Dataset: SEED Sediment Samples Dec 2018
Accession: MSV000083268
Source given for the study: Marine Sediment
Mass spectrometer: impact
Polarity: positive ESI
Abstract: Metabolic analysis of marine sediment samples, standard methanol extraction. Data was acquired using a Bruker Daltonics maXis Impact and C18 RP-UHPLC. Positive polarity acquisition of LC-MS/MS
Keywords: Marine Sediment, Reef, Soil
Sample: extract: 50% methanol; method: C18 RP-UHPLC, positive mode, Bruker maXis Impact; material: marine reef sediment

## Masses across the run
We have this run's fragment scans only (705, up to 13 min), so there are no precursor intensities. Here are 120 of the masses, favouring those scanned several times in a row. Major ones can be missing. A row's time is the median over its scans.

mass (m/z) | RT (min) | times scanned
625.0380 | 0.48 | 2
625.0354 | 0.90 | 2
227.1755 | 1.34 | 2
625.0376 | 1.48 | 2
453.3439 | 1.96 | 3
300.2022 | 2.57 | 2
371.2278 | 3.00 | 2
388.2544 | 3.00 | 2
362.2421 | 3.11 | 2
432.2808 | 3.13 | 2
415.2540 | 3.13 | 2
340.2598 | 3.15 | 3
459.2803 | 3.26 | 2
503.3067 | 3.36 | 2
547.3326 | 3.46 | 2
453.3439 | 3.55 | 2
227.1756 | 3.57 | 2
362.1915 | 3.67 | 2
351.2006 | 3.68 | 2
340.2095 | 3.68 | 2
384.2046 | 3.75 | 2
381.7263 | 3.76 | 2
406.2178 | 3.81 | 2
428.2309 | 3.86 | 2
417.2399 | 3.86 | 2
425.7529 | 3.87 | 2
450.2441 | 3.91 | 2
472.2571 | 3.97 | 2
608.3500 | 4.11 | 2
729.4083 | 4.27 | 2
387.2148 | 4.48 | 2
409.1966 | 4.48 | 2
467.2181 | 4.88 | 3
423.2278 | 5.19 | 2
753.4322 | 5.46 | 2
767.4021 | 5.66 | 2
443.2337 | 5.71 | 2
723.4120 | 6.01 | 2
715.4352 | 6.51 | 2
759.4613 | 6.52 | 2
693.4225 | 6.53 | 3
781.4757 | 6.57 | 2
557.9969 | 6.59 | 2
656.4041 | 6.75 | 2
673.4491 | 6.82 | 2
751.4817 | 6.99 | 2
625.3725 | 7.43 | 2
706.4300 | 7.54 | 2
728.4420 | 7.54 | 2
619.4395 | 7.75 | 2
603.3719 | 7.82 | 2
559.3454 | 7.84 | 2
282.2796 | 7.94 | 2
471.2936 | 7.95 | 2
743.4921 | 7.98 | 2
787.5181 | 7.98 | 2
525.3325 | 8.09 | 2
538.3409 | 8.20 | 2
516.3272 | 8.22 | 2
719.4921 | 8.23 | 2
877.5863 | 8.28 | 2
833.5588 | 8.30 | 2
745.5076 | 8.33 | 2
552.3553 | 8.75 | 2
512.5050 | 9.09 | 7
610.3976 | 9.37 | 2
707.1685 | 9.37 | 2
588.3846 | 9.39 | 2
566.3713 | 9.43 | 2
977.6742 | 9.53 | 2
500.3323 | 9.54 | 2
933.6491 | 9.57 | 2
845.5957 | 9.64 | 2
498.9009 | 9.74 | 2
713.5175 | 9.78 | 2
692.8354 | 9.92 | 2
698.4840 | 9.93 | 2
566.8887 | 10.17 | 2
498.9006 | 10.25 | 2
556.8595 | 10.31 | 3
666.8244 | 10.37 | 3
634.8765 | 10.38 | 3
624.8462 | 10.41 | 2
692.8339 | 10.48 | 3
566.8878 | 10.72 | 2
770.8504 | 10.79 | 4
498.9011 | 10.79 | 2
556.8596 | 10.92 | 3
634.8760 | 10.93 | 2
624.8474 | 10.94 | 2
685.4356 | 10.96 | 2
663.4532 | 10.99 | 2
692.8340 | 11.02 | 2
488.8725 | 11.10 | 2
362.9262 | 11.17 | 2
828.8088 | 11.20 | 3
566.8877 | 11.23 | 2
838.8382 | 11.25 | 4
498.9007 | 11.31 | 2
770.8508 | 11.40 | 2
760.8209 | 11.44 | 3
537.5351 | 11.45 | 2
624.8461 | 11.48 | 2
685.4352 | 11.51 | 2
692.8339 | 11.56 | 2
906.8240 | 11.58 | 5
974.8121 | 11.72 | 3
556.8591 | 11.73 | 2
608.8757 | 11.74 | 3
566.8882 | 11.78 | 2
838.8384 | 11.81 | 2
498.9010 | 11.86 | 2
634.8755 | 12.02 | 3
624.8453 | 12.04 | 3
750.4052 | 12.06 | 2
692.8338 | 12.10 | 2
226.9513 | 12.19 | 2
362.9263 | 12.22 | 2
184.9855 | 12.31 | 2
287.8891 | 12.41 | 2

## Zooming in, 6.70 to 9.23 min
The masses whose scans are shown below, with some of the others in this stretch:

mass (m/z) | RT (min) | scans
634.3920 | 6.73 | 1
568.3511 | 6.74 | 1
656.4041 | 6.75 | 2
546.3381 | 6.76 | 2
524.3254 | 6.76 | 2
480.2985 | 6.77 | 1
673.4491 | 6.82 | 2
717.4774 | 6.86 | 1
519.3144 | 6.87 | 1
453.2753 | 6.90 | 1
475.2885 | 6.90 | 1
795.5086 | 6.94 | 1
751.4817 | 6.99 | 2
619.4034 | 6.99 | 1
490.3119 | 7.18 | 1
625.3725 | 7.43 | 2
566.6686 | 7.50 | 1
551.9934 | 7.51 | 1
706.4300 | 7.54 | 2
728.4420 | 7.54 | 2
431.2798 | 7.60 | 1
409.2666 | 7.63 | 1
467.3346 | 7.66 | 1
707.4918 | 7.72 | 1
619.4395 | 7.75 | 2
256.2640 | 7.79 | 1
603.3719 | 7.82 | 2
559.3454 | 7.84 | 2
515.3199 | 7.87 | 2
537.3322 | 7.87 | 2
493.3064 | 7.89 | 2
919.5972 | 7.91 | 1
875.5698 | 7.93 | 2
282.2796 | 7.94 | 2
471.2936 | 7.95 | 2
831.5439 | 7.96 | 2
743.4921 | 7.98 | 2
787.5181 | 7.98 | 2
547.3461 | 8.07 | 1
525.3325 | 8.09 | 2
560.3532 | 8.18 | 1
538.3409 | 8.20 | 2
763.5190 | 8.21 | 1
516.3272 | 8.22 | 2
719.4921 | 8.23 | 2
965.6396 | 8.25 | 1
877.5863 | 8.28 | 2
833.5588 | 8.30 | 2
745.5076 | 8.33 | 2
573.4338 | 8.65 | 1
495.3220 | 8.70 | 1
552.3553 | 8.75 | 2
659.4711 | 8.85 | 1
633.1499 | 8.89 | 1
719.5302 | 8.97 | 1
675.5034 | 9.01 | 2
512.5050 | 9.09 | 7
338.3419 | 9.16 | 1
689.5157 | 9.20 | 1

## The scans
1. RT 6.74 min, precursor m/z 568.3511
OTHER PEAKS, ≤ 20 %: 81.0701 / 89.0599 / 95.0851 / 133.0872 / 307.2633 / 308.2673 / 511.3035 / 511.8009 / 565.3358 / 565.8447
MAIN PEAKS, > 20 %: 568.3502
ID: Low-mass fragments fit 95.0851 C7H11+, 89.0599 C4H9O2+, 81.0701 C6H9+.

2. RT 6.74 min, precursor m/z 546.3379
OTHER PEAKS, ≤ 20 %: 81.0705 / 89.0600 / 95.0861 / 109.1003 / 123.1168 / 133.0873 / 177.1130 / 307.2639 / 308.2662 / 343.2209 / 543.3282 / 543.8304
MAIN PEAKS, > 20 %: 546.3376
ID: Low-mass fragments fit 123.1168 C9H15+, 89.0600 C4H9O2+.

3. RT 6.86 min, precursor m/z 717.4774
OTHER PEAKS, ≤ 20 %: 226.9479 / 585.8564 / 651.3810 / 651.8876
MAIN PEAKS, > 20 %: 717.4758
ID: Best ion formula, uncertain: C44H66N2O4P+. This scan alone may not settle the call.

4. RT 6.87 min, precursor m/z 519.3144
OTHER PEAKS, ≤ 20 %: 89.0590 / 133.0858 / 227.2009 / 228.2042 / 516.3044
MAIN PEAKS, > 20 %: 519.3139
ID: Tentative formulas, best first: C30H47O5S+ 0.56. The first would be C30H46O5S as [M+H]+.

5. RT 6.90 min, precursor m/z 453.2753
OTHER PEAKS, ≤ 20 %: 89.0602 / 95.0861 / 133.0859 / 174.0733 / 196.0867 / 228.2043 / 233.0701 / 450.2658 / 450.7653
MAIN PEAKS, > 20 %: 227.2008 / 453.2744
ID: [M+H]+ of C27H36N2O4; best candidate, uncertain: Repaglinide, CCOc1cc(CC(=O)NC(CC(C)C)c2ccccc2N2CCCCC2)ccc1C(=O)O. This scan alone may not settle the call. Estimated probability 0.56.
Chance of each structure for C27H36N2O4 [M+H]+:
  56% Repaglinide, CCOc1cc(CC(=O)NC(CC(C)C)c2ccccc2N2CCCCC2)ccc1C(=O)O
  44% none of these
Peak assignments:
  453.2744 precursor
  227.2008 C14H27O2+

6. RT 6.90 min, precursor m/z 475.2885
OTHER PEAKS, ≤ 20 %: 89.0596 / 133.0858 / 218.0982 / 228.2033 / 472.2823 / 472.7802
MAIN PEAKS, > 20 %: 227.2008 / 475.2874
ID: Tentative formulas, best first: C22H44NaO9+ 0.09.

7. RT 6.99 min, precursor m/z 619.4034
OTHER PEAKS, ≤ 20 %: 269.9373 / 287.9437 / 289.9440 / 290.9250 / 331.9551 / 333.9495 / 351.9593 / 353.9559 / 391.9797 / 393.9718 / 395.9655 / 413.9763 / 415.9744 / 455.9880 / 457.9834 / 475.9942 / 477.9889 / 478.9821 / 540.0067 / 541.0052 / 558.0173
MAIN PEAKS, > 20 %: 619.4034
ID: Best ion formula, uncertain: C30H60NaO11+.

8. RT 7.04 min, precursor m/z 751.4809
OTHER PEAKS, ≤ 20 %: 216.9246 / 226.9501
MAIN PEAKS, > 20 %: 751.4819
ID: Best ion formula, uncertain: C36H72NaO14+. This scan alone may not settle the call.

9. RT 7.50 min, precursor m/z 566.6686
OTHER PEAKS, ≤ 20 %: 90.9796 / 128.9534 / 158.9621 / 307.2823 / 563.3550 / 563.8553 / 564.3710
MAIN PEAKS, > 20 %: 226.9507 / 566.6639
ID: Reads as inorganic or metal-containing ion. Estimated probability 0.80.

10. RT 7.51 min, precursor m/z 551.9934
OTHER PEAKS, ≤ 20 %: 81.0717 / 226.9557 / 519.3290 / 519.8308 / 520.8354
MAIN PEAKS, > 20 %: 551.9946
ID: Reads as inorganic or metal-containing ion. Estimated probability 0.65.

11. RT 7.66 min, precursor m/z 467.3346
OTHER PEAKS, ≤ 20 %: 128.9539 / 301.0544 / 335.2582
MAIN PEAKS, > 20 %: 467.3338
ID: Reads as siloxane background ion. This scan alone may not settle the call. Estimated probability 0.93.

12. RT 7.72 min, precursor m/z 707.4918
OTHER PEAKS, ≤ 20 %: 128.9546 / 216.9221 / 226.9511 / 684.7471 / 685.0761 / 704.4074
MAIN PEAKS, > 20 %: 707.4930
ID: Best ion formula, uncertain: C35H72NaO12+. Another ion of the same compound would help confirm this.

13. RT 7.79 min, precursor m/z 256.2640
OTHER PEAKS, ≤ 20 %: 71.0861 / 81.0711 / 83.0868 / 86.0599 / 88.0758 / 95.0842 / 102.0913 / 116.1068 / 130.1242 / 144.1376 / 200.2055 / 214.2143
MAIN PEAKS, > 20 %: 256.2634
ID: [M+H]+ of C16H33NO; probably Palmitamide, CCCCCCCCCCCCCCCC(N)=O or a near isomer. Estimated probability 0.75. Class: Fatty Acyls.
Peak assignments:
  256.2634 precursor
  144.1376 C8H18NO+
  116.1068 C6H14NO+
  102.0913 C5H12NO+
  88.0758 C4H10NO+
  86.0599 C4H8NO+
  71.0861 C5H11+

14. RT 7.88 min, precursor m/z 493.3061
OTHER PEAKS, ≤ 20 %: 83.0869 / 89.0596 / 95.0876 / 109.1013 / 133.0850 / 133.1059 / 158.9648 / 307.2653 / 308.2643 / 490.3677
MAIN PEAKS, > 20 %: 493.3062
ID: Best ion formula, uncertain: C30H41N2O4+. This scan alone may not settle the call.

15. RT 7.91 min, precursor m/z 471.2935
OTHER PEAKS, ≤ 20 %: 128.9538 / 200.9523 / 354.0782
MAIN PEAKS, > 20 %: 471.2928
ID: Best ion formula, uncertain: C25H43O8+. This scan alone may not settle the call.

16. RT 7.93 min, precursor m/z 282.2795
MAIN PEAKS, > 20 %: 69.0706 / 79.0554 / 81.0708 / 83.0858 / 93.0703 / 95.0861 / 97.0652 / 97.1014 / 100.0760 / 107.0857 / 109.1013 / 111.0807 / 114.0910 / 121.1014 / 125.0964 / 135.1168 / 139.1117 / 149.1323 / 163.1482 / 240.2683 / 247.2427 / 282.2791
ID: A weak lead: FA 18:1 amide, C18H35NO, [M+H]+. Estimated probability 0.51.
Peak assignments:
  282.2791 precursor
  247.2427 C18H31+
  240.2683 C16H34N+
  149.1323 C11H17+
  139.1117 C9H15O+
  135.1168 C10H15+
  125.0964 C8H13O+
  121.1014 C9H13+
  114.0910 C6H12NO+
  111.0807 C7H11O+
  109.1013 C8H13+
  107.0857 C8H11+
  100.0760 C5H10NO+
  97.1014 C7H13+
  97.0652 C6H9O+
  95.0861 C7H11+
  93.0703 C7H9+
  83.0858 C6H11+
  69.0706 C5H9+

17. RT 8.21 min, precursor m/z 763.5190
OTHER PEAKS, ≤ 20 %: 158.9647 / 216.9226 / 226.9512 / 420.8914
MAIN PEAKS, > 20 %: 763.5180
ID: Best ion formula, uncertain: C38H76NaO13+. This scan alone may not settle the call.

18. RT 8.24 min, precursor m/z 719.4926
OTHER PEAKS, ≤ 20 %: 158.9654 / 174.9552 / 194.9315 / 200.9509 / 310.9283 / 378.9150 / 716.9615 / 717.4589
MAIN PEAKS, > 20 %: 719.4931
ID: Best ion formula, uncertain: C36H72NaO12+. Another ion of the same compound would help confirm this.

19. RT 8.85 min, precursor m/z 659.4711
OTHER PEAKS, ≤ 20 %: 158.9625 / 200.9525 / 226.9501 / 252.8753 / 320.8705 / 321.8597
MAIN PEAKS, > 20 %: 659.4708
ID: Best ion formula, uncertain: C34H68NaO10+. Another ion of the same compound would help confirm this.

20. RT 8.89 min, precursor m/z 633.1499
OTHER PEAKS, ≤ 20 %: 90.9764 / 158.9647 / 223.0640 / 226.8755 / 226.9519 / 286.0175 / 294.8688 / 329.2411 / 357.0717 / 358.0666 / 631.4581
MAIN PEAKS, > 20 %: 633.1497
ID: Best ion formula, uncertain: C33H31Cl2N4O3S+. This scan alone may not settle the call. Estimated probability 0.70.
Chance of each structure for C33H30Cl2N4O3S [M+H]+:
  8% Cc1cc(C)c(C2C(C#N)=C(N)N(c3ccc(Cl)c([N+](=O)[O-])c3)C3=C2C(=O)CC(C)(C)C3)cc1CSc1ccc(Cl)cc1
  4% Cc1cc(CSc2ccc(Cl)cc2)c(C)c(C2C(C#N)=C(N)N(c3cc([N+](=O)[O-])ccc3Cl)C3=C2C(=O)CC(C)(C)C3)c1
  4% Cc1cc(C)c(C2C(C#N)=C(N)N(c3cc([N+](=O)[O-])ccc3Cl)C3=C2C(=O)CC(C)(C)C3)cc1CSc1ccc(Cl)cc1
  3% Cc1cc(C)c(C2C(C#N)=C(N)N(c3ccc(Cl)cc3[N+](=O)[O-])C3=C2C(=O)CC(C)(C)C3)cc1CSc1ccc(Cl)cc1
  3% Cc1cc(CSc2ccc(Cl)cc2)c(C)c(C2C(C#N)=C(N)N(c3ccc(Cl)c([N+](=O)[O-])c3)C3=C2C(=O)CC(C)(C)C3)c1
  78% none of these
Peak assignments:
  633.1497 precursor
  358.0666 C19H17ClNO2S+
  158.9647 C4H2ClN3S+•

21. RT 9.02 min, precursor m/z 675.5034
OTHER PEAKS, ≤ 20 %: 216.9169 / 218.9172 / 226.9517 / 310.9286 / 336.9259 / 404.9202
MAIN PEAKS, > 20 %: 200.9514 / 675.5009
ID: Reads as inorganic or metal-containing ion. Estimated probability 0.80.

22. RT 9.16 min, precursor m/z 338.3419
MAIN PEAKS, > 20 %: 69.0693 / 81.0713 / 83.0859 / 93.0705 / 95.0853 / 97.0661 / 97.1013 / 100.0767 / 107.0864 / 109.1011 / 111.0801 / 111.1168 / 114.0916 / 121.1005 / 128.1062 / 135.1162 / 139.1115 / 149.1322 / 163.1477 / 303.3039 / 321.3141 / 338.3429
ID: Ion C22H44NO+, likely [M+H]+ of C22H43NO; structure open. Estimated probability 0.96. Class: Fatty Acyls.
Peak assignments:
  338.3429 precursor
  321.3141 C22H41O+
  303.3039 C22H39+
  163.1477 C12H19+
  149.1322 C11H17+
  139.1115 C9H15O+
  135.1162 C10H15+
  128.1062 C7H14NO+
  121.1005 C9H13+
  114.0916 C6H12NO+
  111.1168 C8H15+
  111.0801 C7H11O+
  109.1011 C8H13+
  107.0864 C8H11+
  97.1013 C7H13+
  95.0853 C7H11+
  93.0705 C7H9+
  83.0859 C6H11+
  69.0693 C5H9+

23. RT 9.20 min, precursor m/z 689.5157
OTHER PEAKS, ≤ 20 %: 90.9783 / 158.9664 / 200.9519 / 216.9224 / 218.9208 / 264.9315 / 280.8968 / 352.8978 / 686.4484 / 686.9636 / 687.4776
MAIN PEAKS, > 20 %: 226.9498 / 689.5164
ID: Reads as inorganic or metal-containing ion. Estimated probability 0.80.

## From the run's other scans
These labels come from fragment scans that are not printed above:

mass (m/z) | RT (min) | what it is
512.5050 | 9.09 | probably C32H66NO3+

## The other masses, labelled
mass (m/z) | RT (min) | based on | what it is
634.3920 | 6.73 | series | likely a PEG-type polymer or detergent, in a series 44.026 Da apart in neutral mass
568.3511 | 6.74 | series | likely a PEG-type polymer or detergent, in a series 44.026 Da apart in neutral mass
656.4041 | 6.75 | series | likely a PEG-type polymer or detergent, in a series 44.026 Da apart in neutral mass
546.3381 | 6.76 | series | likely a PEG-type polymer or detergent, in a series 44.026 Da apart in neutral mass
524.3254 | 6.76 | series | likely a PEG-type polymer or detergent, in a series 44.026 Da apart in neutral mass
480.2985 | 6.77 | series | likely a PEG-type polymer or detergent, in a series 44.026 Da apart in neutral mass
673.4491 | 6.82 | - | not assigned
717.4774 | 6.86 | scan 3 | tentatively C44H66N2O4P+
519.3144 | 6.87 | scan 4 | not assigned
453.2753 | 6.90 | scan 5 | tentatively Repaglinide, C27H36N2O4 [M+H]+
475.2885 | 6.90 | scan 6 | not assigned
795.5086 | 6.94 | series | likely a PEG-type polymer or detergent, in a series 44.026 Da apart in neutral mass
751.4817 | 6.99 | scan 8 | tentatively C36H72NaO14+, in a PEG-type series, so probably a contaminant
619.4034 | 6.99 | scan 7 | tentatively C30H60NaO11+, in a PEG-type series, so probably a contaminant
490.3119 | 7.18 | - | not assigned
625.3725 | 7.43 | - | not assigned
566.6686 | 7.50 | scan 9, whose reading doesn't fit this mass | not assigned
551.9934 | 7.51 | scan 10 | probably an inorganic or metal-containing ion
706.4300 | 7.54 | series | likely a PEG-type polymer or detergent, in a series 44.026 Da apart in neutral mass
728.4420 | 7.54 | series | likely a PEG-type polymer or detergent, in a series 44.026 Da apart in neutral mass
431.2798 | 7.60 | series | likely a PEG-type polymer or detergent, in a series 44.026 Da apart in neutral mass
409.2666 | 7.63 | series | likely a PEG-type polymer or detergent, in a series 44.026 Da apart in neutral mass
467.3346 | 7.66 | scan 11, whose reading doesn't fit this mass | not assigned
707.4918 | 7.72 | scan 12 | tentatively C35H72NaO12+
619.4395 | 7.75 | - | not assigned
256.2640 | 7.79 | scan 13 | likely Palmitamide or an isomer, C16H33NO [M+H]+, usually a lab contaminant
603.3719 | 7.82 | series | likely a PEG-type polymer or detergent, in a series 44.026 Da apart in neutral mass
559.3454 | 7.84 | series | likely a PEG-type polymer or detergent, in a series 44.026 Da apart in neutral mass
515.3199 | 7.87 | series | likely a PEG-type polymer or detergent, in a series 44.026 Da apart in neutral mass
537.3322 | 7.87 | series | likely a PEG-type polymer or detergent, in a series 44.026 Da apart in neutral mass
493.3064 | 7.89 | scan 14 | tentatively C30H41N2O4+
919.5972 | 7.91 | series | likely a PEG-type polymer or detergent, in a series 44.026 Da apart in neutral mass
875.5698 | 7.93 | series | likely a PEG-type polymer or detergent, in a series 44.026 Da apart in neutral mass
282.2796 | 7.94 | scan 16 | tentatively FA 18:1 amide, C18H35NO [M+H]+, usually a lab contaminant
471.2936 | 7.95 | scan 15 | tentatively C25H43O8+, in a PEG-type series, so probably a contaminant
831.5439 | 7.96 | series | likely a PEG-type polymer or detergent, in a series 44.026 Da apart in neutral mass
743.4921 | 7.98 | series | likely a PEG-type polymer or detergent, in a series 44.026 Da apart in neutral mass
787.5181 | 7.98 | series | likely a PEG-type polymer or detergent, in a series 44.026 Da apart in neutral mass
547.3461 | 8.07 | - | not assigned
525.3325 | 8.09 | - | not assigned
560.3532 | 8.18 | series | likely a PEG-type polymer or detergent, in a series 44.026 Da apart in neutral mass
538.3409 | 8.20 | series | likely a PEG-type polymer or detergent, in a series 44.026 Da apart in neutral mass
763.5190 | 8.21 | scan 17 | tentatively C38H76NaO13+
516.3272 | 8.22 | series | likely a PEG-type polymer or detergent, in a series 44.026 Da apart in neutral mass
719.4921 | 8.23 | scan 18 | tentatively C36H72NaO12+
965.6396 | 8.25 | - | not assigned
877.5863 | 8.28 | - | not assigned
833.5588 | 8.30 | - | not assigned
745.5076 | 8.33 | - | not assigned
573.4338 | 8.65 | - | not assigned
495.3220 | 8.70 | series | likely a PEG-type polymer or detergent, in a series 44.026 Da apart in neutral mass
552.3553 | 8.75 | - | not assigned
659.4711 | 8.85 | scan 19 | tentatively C34H68NaO10+
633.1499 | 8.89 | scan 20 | tentatively C33H31Cl2N4O3S+
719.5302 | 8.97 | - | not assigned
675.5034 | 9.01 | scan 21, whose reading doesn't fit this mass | not assigned
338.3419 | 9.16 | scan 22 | probably C22H43NO [M+H]+
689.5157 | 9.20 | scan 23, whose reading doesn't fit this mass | not assigned